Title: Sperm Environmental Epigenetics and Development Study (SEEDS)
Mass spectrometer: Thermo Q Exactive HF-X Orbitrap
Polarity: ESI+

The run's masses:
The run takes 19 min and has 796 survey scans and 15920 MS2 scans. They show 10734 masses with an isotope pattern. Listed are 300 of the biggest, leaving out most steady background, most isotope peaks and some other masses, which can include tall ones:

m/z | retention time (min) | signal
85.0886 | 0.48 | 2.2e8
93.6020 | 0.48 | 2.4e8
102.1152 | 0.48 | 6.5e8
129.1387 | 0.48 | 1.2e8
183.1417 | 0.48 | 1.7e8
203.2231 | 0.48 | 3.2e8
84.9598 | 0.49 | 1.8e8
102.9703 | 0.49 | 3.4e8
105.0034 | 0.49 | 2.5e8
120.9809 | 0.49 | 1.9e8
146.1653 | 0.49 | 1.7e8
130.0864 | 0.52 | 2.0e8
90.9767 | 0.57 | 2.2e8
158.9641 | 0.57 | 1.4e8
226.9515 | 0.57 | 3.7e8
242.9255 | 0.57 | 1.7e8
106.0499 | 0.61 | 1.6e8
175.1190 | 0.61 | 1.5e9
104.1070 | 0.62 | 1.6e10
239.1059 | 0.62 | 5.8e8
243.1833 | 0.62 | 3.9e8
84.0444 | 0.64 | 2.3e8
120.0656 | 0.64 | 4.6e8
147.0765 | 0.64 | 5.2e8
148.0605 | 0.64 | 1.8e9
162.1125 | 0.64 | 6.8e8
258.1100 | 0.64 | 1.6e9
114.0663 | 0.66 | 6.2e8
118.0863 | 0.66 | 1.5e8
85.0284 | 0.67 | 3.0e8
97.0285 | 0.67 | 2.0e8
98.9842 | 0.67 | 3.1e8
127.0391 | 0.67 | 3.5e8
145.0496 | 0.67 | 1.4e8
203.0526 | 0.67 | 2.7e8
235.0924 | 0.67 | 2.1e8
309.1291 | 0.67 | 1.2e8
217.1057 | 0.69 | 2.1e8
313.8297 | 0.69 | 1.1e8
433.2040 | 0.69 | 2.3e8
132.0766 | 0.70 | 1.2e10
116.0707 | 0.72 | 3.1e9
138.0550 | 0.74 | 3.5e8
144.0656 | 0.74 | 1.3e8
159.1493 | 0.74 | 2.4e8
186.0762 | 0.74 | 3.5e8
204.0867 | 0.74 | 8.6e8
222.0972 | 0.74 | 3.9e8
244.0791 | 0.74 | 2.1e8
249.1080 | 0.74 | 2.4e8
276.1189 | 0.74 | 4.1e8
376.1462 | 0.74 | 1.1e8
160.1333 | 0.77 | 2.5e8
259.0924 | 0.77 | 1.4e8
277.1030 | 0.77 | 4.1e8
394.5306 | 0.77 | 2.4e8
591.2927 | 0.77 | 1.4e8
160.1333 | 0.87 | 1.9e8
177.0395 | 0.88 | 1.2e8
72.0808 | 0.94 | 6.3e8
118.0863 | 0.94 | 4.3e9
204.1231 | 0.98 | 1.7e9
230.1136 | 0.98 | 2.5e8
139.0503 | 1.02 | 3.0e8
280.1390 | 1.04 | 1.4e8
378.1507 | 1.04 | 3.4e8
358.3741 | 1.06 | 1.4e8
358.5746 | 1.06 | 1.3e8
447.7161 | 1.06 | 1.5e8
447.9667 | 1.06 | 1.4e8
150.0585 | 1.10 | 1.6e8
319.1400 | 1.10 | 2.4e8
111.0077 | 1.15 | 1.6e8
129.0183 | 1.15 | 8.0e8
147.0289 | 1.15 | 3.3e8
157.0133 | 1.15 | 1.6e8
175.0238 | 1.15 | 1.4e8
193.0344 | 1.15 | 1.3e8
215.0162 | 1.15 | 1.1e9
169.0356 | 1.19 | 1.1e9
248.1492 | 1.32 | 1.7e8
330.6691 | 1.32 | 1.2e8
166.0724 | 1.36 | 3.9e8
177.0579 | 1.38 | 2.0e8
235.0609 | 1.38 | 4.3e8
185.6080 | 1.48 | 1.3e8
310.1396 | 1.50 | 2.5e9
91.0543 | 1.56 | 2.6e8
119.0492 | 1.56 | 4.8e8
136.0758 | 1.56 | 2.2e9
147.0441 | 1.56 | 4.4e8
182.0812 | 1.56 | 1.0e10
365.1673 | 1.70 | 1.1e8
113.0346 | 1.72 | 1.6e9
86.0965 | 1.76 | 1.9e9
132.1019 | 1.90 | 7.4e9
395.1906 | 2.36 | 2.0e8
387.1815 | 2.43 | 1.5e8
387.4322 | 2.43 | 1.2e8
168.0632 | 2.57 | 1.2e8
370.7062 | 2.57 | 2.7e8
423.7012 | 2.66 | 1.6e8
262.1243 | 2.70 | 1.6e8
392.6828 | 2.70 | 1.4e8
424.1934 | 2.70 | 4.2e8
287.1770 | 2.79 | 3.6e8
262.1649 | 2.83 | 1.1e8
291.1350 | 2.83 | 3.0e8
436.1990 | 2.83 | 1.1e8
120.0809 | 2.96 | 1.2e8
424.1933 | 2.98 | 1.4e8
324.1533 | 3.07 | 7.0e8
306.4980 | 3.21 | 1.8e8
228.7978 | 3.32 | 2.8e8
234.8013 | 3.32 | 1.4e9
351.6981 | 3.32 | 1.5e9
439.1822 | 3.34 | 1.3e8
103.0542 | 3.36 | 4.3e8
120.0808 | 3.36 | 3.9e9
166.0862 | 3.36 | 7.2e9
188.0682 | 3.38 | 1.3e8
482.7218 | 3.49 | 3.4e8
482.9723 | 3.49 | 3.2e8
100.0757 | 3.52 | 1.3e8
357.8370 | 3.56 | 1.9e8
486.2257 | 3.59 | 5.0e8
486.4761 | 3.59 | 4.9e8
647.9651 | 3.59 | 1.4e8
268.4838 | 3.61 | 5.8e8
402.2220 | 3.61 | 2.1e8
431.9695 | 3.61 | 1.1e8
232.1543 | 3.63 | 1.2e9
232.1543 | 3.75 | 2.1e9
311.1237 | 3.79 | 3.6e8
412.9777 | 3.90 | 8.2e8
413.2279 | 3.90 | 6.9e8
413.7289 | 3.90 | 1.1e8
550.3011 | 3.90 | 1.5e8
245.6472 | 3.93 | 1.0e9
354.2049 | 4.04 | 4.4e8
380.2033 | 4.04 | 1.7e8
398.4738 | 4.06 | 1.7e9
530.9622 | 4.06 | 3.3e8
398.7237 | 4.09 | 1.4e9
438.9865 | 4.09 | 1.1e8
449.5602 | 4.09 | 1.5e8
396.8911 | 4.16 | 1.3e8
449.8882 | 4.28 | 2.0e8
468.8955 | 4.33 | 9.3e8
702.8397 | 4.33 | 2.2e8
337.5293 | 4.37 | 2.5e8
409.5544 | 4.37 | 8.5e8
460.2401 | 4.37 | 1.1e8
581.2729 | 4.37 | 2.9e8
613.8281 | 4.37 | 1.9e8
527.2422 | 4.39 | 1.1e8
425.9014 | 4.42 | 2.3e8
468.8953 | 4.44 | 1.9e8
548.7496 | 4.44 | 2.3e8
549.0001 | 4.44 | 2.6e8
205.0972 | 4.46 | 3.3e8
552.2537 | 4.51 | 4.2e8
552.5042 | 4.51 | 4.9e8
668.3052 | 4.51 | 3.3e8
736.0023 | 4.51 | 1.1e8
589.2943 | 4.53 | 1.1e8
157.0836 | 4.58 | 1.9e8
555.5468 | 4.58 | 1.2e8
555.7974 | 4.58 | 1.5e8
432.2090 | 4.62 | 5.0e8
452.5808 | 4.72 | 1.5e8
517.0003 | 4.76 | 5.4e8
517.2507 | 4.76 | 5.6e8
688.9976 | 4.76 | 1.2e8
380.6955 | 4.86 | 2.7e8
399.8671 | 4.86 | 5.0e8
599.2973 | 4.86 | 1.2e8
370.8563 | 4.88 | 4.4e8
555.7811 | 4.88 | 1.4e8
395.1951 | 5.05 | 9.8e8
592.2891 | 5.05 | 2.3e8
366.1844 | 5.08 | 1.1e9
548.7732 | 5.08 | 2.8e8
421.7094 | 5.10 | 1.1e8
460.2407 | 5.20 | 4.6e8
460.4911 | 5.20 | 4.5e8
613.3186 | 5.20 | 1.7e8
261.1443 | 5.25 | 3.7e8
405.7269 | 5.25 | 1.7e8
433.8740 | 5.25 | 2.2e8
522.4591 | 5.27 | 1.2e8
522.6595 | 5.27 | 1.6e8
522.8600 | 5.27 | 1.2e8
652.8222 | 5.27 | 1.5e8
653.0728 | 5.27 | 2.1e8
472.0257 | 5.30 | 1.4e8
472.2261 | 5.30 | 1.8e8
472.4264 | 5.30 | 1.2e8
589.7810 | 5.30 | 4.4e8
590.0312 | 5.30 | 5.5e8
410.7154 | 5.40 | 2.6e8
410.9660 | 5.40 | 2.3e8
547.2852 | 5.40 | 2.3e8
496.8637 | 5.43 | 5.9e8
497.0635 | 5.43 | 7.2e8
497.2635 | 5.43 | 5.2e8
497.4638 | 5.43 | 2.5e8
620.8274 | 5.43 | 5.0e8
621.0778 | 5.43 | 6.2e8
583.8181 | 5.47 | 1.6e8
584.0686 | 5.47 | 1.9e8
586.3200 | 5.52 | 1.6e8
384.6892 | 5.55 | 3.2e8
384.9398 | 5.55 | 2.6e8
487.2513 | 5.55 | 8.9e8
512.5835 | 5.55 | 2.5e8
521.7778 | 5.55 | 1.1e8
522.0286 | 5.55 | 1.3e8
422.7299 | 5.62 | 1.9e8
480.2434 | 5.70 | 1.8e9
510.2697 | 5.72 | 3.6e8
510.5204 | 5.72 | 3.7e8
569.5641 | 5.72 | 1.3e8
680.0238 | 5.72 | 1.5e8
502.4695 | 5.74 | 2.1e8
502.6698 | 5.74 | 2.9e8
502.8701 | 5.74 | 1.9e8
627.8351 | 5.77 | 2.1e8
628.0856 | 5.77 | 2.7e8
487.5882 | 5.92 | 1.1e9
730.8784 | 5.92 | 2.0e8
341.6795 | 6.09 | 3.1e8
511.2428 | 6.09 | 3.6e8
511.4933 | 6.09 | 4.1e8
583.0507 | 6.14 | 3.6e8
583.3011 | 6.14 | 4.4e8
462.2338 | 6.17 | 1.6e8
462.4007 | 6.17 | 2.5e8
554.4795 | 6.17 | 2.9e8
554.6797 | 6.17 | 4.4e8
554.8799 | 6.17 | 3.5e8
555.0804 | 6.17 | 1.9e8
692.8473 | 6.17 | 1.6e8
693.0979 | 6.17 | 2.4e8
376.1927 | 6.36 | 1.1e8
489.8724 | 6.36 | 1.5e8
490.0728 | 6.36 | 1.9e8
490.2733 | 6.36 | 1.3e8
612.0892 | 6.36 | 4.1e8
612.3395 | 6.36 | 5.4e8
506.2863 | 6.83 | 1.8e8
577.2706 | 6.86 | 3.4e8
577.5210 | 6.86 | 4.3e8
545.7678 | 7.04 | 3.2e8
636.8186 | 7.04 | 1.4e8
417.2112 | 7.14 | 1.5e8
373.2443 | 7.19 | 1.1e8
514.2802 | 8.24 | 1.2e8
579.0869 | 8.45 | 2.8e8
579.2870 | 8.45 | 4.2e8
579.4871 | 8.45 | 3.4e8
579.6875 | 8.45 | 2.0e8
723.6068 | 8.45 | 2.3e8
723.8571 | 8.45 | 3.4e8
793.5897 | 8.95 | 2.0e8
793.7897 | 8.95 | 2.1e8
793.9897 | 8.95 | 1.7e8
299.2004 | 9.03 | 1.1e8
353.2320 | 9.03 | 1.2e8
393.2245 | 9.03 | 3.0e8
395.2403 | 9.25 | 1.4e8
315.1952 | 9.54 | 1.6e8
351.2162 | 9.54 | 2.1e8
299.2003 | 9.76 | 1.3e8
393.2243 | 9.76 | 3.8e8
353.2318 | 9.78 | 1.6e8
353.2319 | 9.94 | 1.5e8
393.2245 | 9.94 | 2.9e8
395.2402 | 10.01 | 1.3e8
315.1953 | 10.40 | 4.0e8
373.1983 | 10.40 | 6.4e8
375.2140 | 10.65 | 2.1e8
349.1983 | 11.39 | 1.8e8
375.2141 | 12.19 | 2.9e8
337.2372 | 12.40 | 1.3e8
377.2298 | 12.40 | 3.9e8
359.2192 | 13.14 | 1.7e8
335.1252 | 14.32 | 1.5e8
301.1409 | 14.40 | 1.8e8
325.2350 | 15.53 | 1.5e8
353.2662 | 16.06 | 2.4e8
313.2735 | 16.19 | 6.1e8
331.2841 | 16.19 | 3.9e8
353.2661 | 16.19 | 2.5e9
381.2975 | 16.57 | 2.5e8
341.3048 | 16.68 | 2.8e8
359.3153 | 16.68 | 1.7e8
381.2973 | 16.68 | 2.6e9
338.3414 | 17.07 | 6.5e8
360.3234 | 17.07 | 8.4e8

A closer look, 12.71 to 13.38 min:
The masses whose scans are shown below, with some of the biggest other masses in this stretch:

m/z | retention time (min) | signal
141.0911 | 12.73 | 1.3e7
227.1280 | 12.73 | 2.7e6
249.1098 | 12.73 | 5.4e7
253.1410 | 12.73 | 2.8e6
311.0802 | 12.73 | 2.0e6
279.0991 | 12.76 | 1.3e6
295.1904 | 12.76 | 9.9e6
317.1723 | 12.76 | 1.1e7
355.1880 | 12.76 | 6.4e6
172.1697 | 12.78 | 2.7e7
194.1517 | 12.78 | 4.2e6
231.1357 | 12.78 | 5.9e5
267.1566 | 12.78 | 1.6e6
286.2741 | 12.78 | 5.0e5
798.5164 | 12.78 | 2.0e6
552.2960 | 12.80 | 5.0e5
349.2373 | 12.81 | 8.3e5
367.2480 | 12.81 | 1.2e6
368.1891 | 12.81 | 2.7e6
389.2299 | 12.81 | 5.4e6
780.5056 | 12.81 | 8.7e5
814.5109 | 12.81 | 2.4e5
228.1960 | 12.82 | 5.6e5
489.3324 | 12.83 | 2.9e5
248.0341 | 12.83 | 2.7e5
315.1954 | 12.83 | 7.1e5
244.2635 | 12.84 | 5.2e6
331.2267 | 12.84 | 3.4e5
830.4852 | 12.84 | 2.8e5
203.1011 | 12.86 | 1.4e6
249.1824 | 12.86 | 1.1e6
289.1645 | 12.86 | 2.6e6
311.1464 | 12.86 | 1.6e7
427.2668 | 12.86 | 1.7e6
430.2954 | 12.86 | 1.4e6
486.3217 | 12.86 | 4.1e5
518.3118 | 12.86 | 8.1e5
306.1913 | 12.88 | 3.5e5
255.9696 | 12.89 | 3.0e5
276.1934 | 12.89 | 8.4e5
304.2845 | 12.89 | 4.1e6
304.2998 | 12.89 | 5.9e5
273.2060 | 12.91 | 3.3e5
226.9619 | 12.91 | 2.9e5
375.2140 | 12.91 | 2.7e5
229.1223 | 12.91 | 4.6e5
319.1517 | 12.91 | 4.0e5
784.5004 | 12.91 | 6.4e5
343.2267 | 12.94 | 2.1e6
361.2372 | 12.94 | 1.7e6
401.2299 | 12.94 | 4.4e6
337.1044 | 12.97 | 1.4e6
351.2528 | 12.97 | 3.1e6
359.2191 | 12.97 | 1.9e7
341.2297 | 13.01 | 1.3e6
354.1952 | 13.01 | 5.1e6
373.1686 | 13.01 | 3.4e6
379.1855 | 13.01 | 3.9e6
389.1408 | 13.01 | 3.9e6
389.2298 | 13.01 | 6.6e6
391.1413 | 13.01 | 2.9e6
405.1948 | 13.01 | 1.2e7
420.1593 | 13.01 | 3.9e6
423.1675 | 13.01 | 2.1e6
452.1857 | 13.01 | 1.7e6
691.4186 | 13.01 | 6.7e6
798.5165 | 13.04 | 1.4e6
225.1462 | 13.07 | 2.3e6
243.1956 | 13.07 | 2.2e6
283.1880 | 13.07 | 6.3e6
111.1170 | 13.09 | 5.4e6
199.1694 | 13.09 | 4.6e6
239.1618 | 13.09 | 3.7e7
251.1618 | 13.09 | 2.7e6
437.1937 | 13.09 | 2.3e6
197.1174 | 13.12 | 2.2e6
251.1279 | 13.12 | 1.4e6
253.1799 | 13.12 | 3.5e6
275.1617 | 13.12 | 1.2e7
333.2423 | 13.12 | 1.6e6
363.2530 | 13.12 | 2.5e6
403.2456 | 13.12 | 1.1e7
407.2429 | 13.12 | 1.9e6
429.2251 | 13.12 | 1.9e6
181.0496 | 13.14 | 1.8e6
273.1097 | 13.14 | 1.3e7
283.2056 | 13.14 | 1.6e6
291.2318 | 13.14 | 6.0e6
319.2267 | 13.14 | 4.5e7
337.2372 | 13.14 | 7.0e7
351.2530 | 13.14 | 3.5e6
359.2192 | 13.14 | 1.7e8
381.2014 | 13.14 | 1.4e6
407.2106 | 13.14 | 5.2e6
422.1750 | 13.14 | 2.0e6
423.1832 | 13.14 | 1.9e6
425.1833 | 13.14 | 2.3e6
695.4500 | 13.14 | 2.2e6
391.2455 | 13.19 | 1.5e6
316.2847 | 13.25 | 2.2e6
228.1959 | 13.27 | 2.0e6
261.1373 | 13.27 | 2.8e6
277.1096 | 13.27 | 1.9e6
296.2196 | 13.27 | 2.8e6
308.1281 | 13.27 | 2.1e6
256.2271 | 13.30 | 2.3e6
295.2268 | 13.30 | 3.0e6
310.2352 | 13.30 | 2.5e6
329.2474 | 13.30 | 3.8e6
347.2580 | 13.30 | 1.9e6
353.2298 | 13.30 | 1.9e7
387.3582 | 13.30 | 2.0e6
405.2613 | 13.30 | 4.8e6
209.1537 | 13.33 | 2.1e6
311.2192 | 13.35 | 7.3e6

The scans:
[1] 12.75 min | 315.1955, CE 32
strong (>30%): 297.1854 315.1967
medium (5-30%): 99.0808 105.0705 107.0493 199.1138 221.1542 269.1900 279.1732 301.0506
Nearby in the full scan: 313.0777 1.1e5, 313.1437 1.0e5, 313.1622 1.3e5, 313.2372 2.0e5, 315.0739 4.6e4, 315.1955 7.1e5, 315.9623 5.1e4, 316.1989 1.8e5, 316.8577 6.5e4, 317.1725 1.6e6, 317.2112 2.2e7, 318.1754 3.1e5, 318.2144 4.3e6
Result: Composition C20H27O3+; not identified further.
Assigned peaks:
- 99.0808: C6H11O+
- 105.0705: C8H9+
- 107.0493: C7H7O+
- 221.1542: C14H21O2+ (C6H6O lost)
- 269.1900: C19H25O+ (CH2O2 lost)
- 297.1854: C20H25O2+ (H2O lost)
- 315.1967: C20H27O3+ (precursor)

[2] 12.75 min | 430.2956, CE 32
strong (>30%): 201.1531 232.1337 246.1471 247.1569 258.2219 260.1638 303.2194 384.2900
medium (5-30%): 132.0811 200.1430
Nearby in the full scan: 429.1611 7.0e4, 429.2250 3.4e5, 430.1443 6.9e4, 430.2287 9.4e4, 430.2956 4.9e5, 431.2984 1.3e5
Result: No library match. No confident formula. Precursor loses CH2O2 to 384.2900. By mass alone: 132.0811 C9H10N+.

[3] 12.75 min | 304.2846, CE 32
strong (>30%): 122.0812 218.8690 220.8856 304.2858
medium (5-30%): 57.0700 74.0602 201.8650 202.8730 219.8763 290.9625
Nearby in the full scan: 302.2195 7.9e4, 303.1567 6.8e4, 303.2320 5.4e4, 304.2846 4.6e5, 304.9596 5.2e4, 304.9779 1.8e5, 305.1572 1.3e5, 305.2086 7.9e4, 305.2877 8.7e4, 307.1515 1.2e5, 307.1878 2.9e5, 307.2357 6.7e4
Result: Composition C17H38NO3+; not identified further. A better scan would help confirm this.

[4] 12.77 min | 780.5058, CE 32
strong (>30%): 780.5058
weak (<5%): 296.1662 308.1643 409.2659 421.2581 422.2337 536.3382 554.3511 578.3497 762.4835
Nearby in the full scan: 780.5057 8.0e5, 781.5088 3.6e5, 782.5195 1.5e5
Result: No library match. No confident formula.

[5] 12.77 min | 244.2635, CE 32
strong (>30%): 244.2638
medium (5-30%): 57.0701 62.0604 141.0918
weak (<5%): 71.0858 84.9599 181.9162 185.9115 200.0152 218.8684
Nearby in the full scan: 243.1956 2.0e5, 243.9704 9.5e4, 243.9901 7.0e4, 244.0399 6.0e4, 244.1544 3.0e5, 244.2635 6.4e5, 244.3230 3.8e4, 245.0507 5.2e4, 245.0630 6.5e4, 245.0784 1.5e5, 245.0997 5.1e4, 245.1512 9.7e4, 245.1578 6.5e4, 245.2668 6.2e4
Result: Likely formula C15H33NO ([M+H]+, ion C15H34NO+).

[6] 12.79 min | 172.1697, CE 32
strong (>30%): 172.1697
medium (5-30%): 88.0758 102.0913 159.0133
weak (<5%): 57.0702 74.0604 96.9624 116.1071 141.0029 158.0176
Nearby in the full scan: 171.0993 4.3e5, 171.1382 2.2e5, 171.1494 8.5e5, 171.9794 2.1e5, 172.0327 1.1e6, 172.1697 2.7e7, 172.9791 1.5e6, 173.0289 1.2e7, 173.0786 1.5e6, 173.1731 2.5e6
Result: [M+H]+ of C10H21NO; best candidate, uncertain: Decanamide, CCCCCCCCCC(N)=O.
Candidates for C10H21NO [M+H]+, with the chance of each:
- Decanamide, CCCCCCCCCC(N)=O, p=0.53
- something else, p=0.47
Assigned peaks:
- 57.0702: C4H9+ (C6H13NO lost)
- 74.0604: C3H8NO+ (C7H14 lost)
- 88.0758: C4H10NO+ (C6H12 lost)
- 102.0913: C5H12NO+ (C5H10 lost)
- 116.1071: C6H14NO+ (C4H8 lost)
- 172.1697: C10H22NO+ (precursor)

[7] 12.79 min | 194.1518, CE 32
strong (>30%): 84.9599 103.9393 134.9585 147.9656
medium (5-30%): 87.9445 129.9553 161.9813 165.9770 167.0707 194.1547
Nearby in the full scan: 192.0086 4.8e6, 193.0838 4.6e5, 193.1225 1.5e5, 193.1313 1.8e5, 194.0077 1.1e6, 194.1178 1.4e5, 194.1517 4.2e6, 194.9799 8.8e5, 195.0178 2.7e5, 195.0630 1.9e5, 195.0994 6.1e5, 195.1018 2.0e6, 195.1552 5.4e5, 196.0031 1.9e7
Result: Comes out with scan 6, and together they fit one molecule, C10H21NO, as [M+H]+ there and [M+Na]+ here. So this ion is probably C10H21NNaO+.

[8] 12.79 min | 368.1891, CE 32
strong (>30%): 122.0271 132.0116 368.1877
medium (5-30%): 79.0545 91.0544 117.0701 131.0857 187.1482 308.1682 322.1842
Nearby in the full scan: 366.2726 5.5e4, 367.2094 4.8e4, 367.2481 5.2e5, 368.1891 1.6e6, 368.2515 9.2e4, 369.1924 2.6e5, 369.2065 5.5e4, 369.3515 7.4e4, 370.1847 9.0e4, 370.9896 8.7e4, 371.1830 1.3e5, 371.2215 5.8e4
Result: Likely formula C19H29NO4S ([M+H]+, ion C19H30NO4S+).
Assigned peaks:
- 79.0545: C6H7+
- 91.0544: C7H7+
- 117.0701: C9H9+
- 122.0271: C3H8NO2S+
- 131.0857: C10H11+
- 132.0116: C4H6NO2S+
- 187.1482: C14H19+ (C5H11NO4S lost)
- 308.1682: C17H26NO2S+ (C2H4O2 lost)
- 322.1842: C18H28NO2S+ (CH2O2 lost)
- 368.1877: C19H30NO4S+ (precursor)

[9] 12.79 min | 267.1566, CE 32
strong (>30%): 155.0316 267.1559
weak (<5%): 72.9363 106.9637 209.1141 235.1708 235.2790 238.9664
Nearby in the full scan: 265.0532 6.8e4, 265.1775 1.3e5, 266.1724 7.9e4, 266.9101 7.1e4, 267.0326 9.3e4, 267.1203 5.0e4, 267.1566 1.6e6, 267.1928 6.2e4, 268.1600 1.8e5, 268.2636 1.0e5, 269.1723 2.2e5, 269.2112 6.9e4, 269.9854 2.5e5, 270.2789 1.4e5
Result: Tentative composition C13H24NaO4+.
Assigned peaks:
- 155.0316: C5H8NaO4+ (C8H16 lost)
- 209.1141: C10H18NaO3+ (C3H6O lost)
- 267.1559: C13H24NaO4+ (precursor)

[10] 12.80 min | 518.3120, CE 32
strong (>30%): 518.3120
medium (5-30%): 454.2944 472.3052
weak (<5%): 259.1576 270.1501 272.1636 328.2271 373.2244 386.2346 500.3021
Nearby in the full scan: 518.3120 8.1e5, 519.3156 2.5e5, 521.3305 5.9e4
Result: Tentative composition C29H44NO7+.
Assigned peaks:
- 259.1576: C16H21NO2+•
- 270.1501: C17H20NO2+
- 328.2271: C21H30NO2+ (C8H14O5 lost)
- 373.2244: C22H31NO4+•
- 454.2944: C28H40NO4+ (CH2O2 + H2O lost)
- 472.3052: C28H42NO5+ (CH2O2 lost)
- 500.3021: C29H42NO6+ (H2O lost)
- 518.3120: C29H44NO7+ (precursor)

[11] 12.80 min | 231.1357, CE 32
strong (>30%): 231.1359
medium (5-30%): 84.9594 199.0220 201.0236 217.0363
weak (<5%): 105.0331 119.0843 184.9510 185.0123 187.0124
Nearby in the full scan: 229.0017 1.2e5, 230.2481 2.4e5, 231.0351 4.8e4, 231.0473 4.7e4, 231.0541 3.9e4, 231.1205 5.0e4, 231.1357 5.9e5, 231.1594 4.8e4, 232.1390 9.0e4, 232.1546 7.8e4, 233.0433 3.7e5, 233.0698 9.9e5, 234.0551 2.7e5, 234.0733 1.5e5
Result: Tentative composition C13H20NaO2+. This ion alone may not settle the call.

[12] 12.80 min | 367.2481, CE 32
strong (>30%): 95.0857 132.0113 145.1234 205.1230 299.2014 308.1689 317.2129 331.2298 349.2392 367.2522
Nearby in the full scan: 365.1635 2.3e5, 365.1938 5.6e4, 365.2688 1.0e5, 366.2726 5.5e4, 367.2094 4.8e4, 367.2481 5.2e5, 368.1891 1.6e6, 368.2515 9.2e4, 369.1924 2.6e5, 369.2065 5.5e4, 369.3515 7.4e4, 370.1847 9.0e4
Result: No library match. No confident formula. By mass alone: 95.0857 C7H11+.

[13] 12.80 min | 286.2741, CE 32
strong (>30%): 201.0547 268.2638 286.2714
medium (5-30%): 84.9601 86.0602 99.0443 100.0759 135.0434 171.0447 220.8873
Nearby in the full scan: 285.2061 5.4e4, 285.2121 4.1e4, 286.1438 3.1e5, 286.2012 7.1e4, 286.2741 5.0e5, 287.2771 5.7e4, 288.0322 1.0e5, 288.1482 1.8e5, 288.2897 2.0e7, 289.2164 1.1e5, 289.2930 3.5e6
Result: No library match. No confident formula. Precursor loses H2O to 268.2638. By mass alone: 100.0759 C5H10NO+, 86.0602 C4H8NO+.

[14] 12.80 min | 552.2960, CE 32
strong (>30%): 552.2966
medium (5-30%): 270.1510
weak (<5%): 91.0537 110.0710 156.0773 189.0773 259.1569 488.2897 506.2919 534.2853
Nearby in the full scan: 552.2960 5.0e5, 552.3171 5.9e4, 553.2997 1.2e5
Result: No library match. No confident formula. Precursor loses H2O to 534.2853, CH2O2 to 506.2919. By mass alone: 156.0773 C6H10N3O2+, 110.0710 C5H8N3+. Often a marker: 110.0710 (histidine immonium); isomers are possible.

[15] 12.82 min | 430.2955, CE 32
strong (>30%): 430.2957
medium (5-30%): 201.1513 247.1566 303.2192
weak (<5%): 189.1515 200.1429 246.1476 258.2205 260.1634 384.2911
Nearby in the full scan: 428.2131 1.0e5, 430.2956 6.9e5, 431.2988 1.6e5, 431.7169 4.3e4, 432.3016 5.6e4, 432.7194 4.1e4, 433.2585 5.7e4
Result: Composition C26H40NO4+; not identified further.
Assigned peaks:
- 189.1515: C13H19N+•
- 200.1429: C14H18N+
- 201.1513: C14H19N+•
- 247.1566: C15H21NO2+•
- 303.2192: C19H29NO2+•
- 384.2911: C25H38NO2+ (CH2O2 lost)
- 430.2957: C26H40NO4+ (precursor)

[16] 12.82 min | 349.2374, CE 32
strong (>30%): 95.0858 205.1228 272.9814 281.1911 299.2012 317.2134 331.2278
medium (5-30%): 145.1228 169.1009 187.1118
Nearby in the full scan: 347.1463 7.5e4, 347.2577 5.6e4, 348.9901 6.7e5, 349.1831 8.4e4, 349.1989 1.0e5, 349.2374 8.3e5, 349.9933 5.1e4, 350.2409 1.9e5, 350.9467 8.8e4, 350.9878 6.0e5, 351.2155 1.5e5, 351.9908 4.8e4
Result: Composition C21H33O4+; not identified further.
Assigned peaks:
- 95.0858: C7H11+
- 145.1228: C8H17O2+
- 169.1009: C13H13+
- 187.1118: C13H15O+ (C8H18O3 lost)
- 205.1228: C13H17O2+ (C8H16O2 lost)
- 281.1911: C20H25O+
- 299.2012: C20H27O2+
- 331.2278: C21H31O3+ (H2O lost)

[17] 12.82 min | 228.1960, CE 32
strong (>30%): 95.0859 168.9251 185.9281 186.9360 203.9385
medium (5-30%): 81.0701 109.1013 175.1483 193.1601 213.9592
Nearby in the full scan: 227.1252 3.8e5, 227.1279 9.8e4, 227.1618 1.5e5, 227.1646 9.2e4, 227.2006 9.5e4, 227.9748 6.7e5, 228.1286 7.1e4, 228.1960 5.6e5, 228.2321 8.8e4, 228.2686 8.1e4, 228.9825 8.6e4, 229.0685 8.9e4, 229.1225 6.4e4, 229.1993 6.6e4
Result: Tentative composition C13H26NO2+. Some main peaks are unassigned, so the spectrum may be mixed. The spectrum may be mixed.

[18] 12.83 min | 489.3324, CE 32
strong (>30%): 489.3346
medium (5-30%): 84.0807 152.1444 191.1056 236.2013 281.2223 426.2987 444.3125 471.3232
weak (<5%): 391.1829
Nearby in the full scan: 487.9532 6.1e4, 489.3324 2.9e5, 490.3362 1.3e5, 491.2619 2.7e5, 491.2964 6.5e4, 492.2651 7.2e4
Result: Tentative composition C28H45N2O5+.
Assigned peaks:
- 84.0807: C5H10N+
- 152.1444: C10H18N+
- 236.2013: C15H26NO+
- 281.2223: C16H29N2O2+
- 444.3125: C27H42NO4+ (CH3NO lost)
- 471.3232: C28H43N2O4+ (H2O lost)
- 489.3346: C28H45N2O5+ (precursor)

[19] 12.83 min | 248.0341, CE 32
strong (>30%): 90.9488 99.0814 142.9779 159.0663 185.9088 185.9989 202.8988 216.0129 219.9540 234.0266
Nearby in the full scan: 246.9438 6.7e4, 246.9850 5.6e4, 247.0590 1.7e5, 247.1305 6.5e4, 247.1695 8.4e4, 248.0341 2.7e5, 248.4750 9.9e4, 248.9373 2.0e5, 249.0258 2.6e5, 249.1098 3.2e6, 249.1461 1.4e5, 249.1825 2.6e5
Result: Reads as inorganic or metal-containing ion.

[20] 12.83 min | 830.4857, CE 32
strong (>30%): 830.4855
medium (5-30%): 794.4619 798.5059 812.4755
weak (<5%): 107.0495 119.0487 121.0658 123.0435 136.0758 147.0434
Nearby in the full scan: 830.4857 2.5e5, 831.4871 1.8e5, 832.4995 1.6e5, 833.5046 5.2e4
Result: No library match. No confident formula. Precursor loses H2O to 812.4755. By mass alone: 136.0758 C8H10NO+, 107.0495 C7H7O+. Often a marker: 136.0758 (tyrosine immonium); isomers are possible.

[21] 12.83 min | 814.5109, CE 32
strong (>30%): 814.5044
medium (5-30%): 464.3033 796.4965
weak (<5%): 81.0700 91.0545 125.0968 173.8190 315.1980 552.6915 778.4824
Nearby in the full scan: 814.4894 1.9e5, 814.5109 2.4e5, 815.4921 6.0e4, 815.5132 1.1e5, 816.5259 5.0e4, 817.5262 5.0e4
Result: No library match. No confident formula. By mass alone: 91.0545 C7H7+, 81.0700 C6H9+.

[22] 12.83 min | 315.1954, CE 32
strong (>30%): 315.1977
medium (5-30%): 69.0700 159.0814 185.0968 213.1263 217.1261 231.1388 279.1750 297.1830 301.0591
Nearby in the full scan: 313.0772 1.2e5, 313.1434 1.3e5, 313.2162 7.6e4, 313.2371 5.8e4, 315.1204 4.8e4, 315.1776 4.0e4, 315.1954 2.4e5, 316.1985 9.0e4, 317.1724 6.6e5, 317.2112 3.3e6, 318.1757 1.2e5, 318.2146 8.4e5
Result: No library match. No confident formula. Precursor loses 2 H2O to 279.1750. By mass alone: 69.0700 C5H9+.

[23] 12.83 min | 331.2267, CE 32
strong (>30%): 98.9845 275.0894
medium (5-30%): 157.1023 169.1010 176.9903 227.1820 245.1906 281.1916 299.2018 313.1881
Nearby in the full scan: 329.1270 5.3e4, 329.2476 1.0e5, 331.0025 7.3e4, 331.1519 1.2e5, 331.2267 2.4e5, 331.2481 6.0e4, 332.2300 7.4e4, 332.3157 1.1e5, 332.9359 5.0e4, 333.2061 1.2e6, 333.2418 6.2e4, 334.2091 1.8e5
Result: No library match. No confident formula. By mass alone: 169.1010 C13H13+. The spectrum may be mixed.

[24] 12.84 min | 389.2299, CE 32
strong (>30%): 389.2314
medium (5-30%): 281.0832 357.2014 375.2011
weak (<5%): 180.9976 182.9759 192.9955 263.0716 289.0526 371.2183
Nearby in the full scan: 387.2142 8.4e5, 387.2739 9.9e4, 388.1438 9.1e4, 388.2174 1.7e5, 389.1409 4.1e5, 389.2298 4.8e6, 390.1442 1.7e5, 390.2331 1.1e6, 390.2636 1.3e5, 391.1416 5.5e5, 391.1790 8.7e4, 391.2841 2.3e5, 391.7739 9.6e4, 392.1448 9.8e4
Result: Composition C21H34NaO5+; not identified further. A better scan would help confirm this.

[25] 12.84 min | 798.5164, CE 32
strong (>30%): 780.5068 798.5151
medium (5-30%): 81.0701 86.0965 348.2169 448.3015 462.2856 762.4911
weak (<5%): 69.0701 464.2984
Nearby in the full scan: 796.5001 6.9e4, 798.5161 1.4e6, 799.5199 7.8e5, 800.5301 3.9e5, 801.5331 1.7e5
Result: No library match. No confident formula. Precursor loses H2O to 780.5068. By mass alone: 86.0965 C5H12N+, 81.0701 C6H9+, 69.0701 C5H9+. Often a marker: 86.0965 (leucine or isoleucine immonium); isomers are possible.

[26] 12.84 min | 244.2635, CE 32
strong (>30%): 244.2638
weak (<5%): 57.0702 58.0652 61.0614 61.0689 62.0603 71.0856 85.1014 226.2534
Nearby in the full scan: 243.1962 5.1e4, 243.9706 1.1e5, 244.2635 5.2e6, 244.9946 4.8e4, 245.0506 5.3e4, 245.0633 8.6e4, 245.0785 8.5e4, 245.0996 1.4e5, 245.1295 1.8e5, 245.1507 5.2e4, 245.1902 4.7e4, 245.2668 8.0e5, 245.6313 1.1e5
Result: Likely formula C15H33NO ([M+H]+, ion C15H34NO+).
Candidates for C15H33NO [M+H]+, with the chance of each:
- 2-(tridecan-2-ylamino)ethanol, CCCCCCCCCCCC(C)NCCO, p=0.15
- something else, p=0.85
Assigned peaks:
- 57.0702: C4H9+ (C11H25NO lost)
- 58.0652: C3H8N+ (C12H26O lost)
- 62.0603: C2H8NO+ (C13H26 lost)
- 71.0856: C5H11+ (C10H23NO lost)
- 85.1014: C6H13+ (C9H21NO lost)
- 226.2534: C15H32N+ (H2O lost)
- 244.2638: C15H34NO+ (precursor)

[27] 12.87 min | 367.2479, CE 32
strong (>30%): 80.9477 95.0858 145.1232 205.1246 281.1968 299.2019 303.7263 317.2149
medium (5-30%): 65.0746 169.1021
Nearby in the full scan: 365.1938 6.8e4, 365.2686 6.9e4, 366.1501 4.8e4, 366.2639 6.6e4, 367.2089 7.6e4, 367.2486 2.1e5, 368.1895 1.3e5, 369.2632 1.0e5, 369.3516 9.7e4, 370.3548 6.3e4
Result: Tentative composition C21H35O5+.

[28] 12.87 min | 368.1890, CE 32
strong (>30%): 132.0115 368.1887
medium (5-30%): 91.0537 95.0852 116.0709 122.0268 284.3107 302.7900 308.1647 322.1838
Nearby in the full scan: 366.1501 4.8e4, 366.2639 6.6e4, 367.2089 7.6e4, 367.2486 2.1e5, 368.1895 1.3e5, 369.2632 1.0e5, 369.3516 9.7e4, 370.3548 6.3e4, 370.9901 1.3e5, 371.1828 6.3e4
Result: Tentative composition C19H30NO4S+.
Assigned peaks:
- 91.0537: C7H7+
- 95.0852: C7H11+
- 116.0709: C5H10NO2+
- 122.0268: C3H8NO2S+
- 132.0115: C4H6NO2S+
- 322.1838: C18H28NO2S+ (CH2O2 lost)
- 368.1887: C19H30NO4S+ (precursor)

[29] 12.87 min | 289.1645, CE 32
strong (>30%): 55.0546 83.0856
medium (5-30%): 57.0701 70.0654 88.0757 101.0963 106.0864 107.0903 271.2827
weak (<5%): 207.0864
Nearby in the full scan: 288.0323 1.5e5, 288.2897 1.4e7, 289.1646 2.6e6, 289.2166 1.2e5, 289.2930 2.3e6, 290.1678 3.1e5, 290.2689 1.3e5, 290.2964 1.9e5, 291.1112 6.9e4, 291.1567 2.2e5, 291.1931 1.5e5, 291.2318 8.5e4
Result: Tentative composition C14H25O6+.
Candidates, with the chance of each:
- 1,3,10,12-tetraoxacyclooctadecane-2,11-dione, O=C1OCCCCCCOC(=O)OCCCCCCO1 as [M+H]+, p=0.33
- 4-methyl-4-propan-2-yl-1,3-dioxolan-2-one, CC(C)C1(C)COC(=O)O1 as [2M+H]+, p=0.04
- something else, p=0.63
Assigned peaks:
- 55.0546: C4H7+
- 57.0701: C4H9+
- 83.0856: C6H11+
- 101.0963: C6H13O+ (C8H12O5 lost)
- 207.0864: C8H15O6+ (C6H10 lost)

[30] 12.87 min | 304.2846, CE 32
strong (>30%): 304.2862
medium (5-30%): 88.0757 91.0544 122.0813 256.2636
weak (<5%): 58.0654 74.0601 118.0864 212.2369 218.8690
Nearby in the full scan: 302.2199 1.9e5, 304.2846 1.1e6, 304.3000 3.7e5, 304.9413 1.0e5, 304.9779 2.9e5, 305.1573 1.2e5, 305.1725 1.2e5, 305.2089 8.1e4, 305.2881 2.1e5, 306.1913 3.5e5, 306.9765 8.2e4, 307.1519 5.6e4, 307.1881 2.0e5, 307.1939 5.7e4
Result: Composition C17H38NO3+; not identified further. Class: Organonitrogen compounds.
Assigned peaks:
- 58.0654: C3H8N+
- 74.0601: C3H8NO+
- 88.0757: C4H10NO+
- 91.0544: C7H7+
- 118.0864: C5H12NO2+ (C12H26O lost)
- 122.0813: C4H12NO3+ (C13H26 lost)
- 212.2369: C14H30N+ (C3H8O3 lost)
- 256.2636: C16H34NO+ (CH4O2 lost)
- 304.2862: C17H38NO3+ (precursor)

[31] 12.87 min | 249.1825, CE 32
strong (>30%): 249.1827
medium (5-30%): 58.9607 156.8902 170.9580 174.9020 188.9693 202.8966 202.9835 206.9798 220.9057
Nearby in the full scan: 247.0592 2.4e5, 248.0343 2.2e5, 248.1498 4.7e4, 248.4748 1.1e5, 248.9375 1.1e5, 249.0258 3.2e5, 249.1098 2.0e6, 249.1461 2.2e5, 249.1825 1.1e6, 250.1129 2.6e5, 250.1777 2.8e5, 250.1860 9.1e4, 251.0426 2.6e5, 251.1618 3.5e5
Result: Reads as inorganic or metal-containing ion. The spectrum may be mixed.

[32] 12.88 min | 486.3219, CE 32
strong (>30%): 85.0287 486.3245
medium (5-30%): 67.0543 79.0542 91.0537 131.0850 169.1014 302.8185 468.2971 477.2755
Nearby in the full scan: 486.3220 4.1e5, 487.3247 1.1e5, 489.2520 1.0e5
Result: Tentative composition C29H44NO5+.
Assigned peaks:
- 67.0543: C5H7+
- 79.0542: C6H7+
- 85.0287: C4H5O2+
- 91.0537: C7H7+
- 131.0850: C10H11+
- 169.1014: C13H13+
- 486.3245: C29H44NO5+ (precursor)

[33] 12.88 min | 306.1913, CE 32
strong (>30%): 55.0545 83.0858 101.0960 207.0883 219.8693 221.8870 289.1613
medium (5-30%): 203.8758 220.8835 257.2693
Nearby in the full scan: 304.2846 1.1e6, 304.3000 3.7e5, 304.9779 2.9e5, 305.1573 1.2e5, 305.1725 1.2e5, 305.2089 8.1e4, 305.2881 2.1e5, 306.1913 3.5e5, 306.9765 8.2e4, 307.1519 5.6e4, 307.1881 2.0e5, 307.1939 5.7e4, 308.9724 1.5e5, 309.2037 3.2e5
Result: Likely formula C14H24O6 ([M+NH4]+, ion C14H28NO6+).

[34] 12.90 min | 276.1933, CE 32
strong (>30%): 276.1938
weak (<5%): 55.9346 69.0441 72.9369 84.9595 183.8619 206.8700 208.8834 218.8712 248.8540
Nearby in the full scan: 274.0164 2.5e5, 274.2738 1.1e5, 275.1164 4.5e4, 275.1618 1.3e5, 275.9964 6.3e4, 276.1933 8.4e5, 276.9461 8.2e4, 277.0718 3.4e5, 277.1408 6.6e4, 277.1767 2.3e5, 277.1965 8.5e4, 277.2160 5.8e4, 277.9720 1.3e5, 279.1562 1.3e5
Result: Reads as inorganic or metal-containing ion.

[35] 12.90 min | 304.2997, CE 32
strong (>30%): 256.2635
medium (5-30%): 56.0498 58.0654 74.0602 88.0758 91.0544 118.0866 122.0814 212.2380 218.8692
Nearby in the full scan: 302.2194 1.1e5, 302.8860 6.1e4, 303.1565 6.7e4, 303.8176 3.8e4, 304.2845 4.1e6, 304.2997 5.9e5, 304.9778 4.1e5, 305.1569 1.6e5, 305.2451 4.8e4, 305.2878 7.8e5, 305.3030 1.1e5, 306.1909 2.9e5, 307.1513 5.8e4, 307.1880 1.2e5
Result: Tentative composition C21H38N+. The spectrum may be mixed.

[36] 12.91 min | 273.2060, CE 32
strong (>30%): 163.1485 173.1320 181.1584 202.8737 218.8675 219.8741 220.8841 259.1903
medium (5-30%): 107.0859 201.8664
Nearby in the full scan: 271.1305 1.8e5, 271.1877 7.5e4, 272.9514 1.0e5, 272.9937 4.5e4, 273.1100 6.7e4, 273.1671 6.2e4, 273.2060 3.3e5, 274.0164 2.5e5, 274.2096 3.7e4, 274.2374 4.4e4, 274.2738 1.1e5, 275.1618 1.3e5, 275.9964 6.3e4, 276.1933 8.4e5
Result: Likely formula C15H28O4 ([M+H]+, ion C15H29O4+).

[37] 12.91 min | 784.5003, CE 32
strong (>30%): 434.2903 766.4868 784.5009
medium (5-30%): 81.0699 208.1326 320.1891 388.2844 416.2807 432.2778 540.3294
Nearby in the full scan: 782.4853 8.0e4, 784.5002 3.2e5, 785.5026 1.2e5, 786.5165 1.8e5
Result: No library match. No confident formula. By mass alone: 81.0699 C6H9+.

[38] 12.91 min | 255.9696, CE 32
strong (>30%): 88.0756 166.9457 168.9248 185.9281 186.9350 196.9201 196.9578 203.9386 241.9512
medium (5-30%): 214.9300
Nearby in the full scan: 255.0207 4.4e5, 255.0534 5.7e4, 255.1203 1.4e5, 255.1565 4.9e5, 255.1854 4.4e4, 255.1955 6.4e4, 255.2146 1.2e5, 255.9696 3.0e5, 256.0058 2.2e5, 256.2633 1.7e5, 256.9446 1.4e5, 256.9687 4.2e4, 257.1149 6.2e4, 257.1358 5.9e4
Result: Reads as inorganic or metal-containing ion. The spectrum may be mixed.

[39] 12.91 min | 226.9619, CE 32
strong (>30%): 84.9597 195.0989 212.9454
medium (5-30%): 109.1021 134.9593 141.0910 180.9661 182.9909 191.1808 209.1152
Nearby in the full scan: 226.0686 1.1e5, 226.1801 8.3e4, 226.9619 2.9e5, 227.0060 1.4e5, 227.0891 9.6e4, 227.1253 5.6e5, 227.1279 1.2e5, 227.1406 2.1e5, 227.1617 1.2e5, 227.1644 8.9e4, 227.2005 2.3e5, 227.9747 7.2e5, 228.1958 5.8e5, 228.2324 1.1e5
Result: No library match. No confident formula. The spectrum may be mixed.

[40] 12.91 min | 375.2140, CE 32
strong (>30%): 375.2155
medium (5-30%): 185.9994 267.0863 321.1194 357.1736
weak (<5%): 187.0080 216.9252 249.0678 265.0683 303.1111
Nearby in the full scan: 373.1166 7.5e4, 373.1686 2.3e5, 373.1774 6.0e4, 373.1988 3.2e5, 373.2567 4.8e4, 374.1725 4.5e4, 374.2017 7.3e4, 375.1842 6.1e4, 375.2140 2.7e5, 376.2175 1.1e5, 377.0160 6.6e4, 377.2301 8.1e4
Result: Tentative composition C20H32NaO5+. A better scan would help confirm this.

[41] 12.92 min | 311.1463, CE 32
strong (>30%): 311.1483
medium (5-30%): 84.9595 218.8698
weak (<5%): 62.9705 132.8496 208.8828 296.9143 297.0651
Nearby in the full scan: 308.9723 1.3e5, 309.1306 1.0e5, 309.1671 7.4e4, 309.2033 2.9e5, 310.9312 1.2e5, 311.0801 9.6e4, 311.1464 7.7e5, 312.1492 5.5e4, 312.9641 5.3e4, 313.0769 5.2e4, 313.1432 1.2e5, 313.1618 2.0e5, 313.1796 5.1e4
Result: Tentative composition C14H24NaO6+. A better scan would help confirm this.

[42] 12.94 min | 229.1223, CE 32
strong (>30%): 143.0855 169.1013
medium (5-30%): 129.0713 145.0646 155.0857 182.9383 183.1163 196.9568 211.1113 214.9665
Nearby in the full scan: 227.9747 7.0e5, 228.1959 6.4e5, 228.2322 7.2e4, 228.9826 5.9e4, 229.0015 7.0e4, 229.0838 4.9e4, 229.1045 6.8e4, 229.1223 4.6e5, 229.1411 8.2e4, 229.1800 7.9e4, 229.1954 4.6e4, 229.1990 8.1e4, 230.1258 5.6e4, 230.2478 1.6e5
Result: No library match. Formula candidates: C15H17O2+ 0.92. Assuming C15H17O2+: assigned ions: 211.1113 C15H15O+, 183.1163 C14H15+, 169.1013 C13H13+, 155.0857 C12H11+, 145.0646 C10H9O+, 143.0855 C11H11+. Precursor loses C2H4O2 to 169.1013. The spectrum may be mixed.

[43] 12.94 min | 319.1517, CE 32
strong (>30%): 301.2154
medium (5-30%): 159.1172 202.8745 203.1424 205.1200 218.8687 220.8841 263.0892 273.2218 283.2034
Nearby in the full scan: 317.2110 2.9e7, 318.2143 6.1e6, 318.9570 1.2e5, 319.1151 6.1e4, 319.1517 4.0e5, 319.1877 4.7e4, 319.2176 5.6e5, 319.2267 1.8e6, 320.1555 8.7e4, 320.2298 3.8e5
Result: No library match. No confident formula. By mass alone: 159.1172 C12H15+. The spectrum may be mixed.

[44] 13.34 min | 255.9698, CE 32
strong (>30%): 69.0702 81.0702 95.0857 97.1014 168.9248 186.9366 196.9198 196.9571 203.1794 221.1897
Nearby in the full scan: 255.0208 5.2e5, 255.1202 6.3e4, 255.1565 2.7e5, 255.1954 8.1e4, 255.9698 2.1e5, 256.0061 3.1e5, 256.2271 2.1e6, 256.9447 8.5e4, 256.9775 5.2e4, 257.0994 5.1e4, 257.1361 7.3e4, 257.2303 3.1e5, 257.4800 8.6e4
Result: Reads as inorganic or metal-containing ion. A better scan would help confirm this. The spectrum may be mixed.

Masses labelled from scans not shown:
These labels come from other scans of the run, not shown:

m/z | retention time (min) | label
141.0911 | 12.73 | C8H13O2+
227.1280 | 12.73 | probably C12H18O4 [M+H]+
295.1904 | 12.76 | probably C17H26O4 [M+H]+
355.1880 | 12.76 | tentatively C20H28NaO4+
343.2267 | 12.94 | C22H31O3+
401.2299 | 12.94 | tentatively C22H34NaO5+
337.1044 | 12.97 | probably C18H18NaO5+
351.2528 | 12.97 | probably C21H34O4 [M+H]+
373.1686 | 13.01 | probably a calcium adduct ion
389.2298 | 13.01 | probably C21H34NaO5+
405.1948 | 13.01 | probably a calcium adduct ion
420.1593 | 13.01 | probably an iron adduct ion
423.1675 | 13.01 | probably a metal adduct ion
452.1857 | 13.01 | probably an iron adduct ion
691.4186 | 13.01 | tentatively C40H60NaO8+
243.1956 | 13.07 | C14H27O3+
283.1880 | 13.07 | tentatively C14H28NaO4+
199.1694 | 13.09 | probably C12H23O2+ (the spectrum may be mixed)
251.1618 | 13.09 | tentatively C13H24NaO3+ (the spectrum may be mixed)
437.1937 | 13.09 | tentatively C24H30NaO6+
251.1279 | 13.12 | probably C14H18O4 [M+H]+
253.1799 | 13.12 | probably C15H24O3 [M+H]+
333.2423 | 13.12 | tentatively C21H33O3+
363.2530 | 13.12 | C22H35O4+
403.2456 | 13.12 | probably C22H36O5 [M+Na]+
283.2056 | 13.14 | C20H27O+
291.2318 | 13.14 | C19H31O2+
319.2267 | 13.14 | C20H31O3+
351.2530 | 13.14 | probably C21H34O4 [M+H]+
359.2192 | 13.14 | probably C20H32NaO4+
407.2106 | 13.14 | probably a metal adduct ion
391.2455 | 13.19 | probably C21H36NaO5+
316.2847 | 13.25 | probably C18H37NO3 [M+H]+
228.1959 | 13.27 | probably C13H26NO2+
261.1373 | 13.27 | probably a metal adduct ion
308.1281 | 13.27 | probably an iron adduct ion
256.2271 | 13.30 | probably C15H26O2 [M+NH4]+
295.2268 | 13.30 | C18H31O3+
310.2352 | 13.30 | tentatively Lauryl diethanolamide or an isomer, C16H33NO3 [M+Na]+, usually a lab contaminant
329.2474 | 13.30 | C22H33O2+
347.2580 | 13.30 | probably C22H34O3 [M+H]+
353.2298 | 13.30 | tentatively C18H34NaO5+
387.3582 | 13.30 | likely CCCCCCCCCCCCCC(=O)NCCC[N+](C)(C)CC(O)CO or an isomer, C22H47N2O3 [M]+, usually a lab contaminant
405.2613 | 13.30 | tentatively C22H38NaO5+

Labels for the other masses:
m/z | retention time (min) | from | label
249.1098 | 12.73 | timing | probably [M+Na]+ of the molecule that gives 227.1280 (C12H18O4)
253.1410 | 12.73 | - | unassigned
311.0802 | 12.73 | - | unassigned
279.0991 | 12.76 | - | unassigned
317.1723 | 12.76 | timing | probably [M+Na]+ of the molecule that gives 295.1904 (C17H26O4)
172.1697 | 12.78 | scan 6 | tentatively Decanamide, C10H21NO [M+H]+
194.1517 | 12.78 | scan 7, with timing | probably [M+Na]+ of the molecule that gives 172.1697 (tentatively Decanamide)
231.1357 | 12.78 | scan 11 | tentatively C13H20NaO2+
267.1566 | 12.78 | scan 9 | tentatively C13H24NaO4+
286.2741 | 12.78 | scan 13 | unassigned
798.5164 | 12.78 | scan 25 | unassigned
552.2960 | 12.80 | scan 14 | unassigned
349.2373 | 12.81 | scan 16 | C21H33O4+
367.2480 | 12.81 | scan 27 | tentatively C21H35O5+
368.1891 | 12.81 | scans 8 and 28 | probably C19H29NO4S [M+H]+
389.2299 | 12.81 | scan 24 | probably C21H34NaO5+
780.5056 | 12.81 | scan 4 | unassigned
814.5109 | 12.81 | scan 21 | unassigned
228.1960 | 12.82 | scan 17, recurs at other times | tentatively C13H26NO2+ (the spectrum may be mixed) (perhaps background, or a peak's tail)
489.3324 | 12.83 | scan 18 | tentatively C28H45N2O5+
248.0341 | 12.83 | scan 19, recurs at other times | probably an inorganic or metal-containing ion (perhaps background, or a peak's tail)
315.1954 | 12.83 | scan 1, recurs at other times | C20H27O3+ (perhaps background, or a peak's tail)
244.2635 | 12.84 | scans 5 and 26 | probably C15H33NO [M+H]+
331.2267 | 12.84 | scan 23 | unassigned
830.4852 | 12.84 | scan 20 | unassigned
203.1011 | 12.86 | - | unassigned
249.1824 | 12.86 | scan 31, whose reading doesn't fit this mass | unassigned
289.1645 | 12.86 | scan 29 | tentatively C14H25O6+
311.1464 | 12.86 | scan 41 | tentatively C14H24NaO6+
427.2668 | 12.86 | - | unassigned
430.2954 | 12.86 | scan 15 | C26H40NO4+
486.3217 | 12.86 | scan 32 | tentatively C29H44NO5+
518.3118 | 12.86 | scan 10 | tentatively C29H44NO7+
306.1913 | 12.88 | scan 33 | probably C14H24O6 [M+NH4]+
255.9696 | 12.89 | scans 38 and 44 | probably an inorganic or metal-containing ion
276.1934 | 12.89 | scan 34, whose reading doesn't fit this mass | unassigned
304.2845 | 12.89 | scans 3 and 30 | probably C17H38NO3+
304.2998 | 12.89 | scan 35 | tentatively C21H38N+ (the spectrum may be mixed)
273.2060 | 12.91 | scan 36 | probably C15H28O4 [M+H]+
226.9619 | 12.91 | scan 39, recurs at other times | unassigned (perhaps background, or a peak's tail)
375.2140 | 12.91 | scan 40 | tentatively C20H32NaO5+
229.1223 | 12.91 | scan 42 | unassigned
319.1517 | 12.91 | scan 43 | unassigned
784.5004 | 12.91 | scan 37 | unassigned
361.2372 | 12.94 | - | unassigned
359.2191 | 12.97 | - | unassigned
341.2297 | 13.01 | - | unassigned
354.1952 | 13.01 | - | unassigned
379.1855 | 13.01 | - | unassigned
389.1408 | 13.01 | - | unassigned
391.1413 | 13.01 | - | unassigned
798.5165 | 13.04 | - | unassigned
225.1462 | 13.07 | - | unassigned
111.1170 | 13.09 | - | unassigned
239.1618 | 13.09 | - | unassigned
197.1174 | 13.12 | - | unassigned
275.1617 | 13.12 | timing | probably [M+Na]+ of the molecule that gives 253.1799 (C15H24O3)
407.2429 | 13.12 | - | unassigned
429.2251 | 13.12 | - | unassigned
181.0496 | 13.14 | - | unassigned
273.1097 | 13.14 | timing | probably [M+Na]+ of the molecule that gives 251.1279 (C14H18O4)
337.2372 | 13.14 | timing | probably [M+H]+ of the molecule that gives 359.2192 (C20H32O4)
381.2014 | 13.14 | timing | probably [M+2Na-H]+ of the molecule that gives 359.2192 (C20H32O4)
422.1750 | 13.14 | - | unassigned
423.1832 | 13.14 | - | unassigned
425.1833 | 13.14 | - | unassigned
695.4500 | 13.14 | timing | probably [2M+Na]+ of the molecule that gives 359.2192 (C20H32O4)
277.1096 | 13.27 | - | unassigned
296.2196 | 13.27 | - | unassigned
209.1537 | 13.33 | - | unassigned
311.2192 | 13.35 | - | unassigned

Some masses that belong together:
- At 12.73 min, 2 masses probably come from one molecule, C12H18O4: 227.1280 [M+H]+ and 249.1098 [M+Na]+.
- At 12.76 min, 2 masses probably come from one molecule, C17H26O4: 295.1904 [M+H]+ and 317.1723 [M+Na]+.
- At 12.78 min, 2 masses probably come from one molecule, tentatively Decanamide (C10H21NO): 172.1697 [M+H]+ and 194.1517 [M+Na]+.
- At 13.12 min, 2 masses probably come from one molecule, C15H24O3: 253.1799 [M+H]+ and 275.1617 [M+Na]+.
- At 13.12 min, 2 masses probably come from one molecule, C14H18O4: 251.1279 [M+H]+ and 273.1097 [M+Na]+.
- At 13.14 min, 4 masses probably come from one molecule, C20H32O4: 359.2192 [M+Na]+, 337.2372 [M+H]+, 381.2014 [M+2Na-H]+ and 695.4500 [2M+Na]+.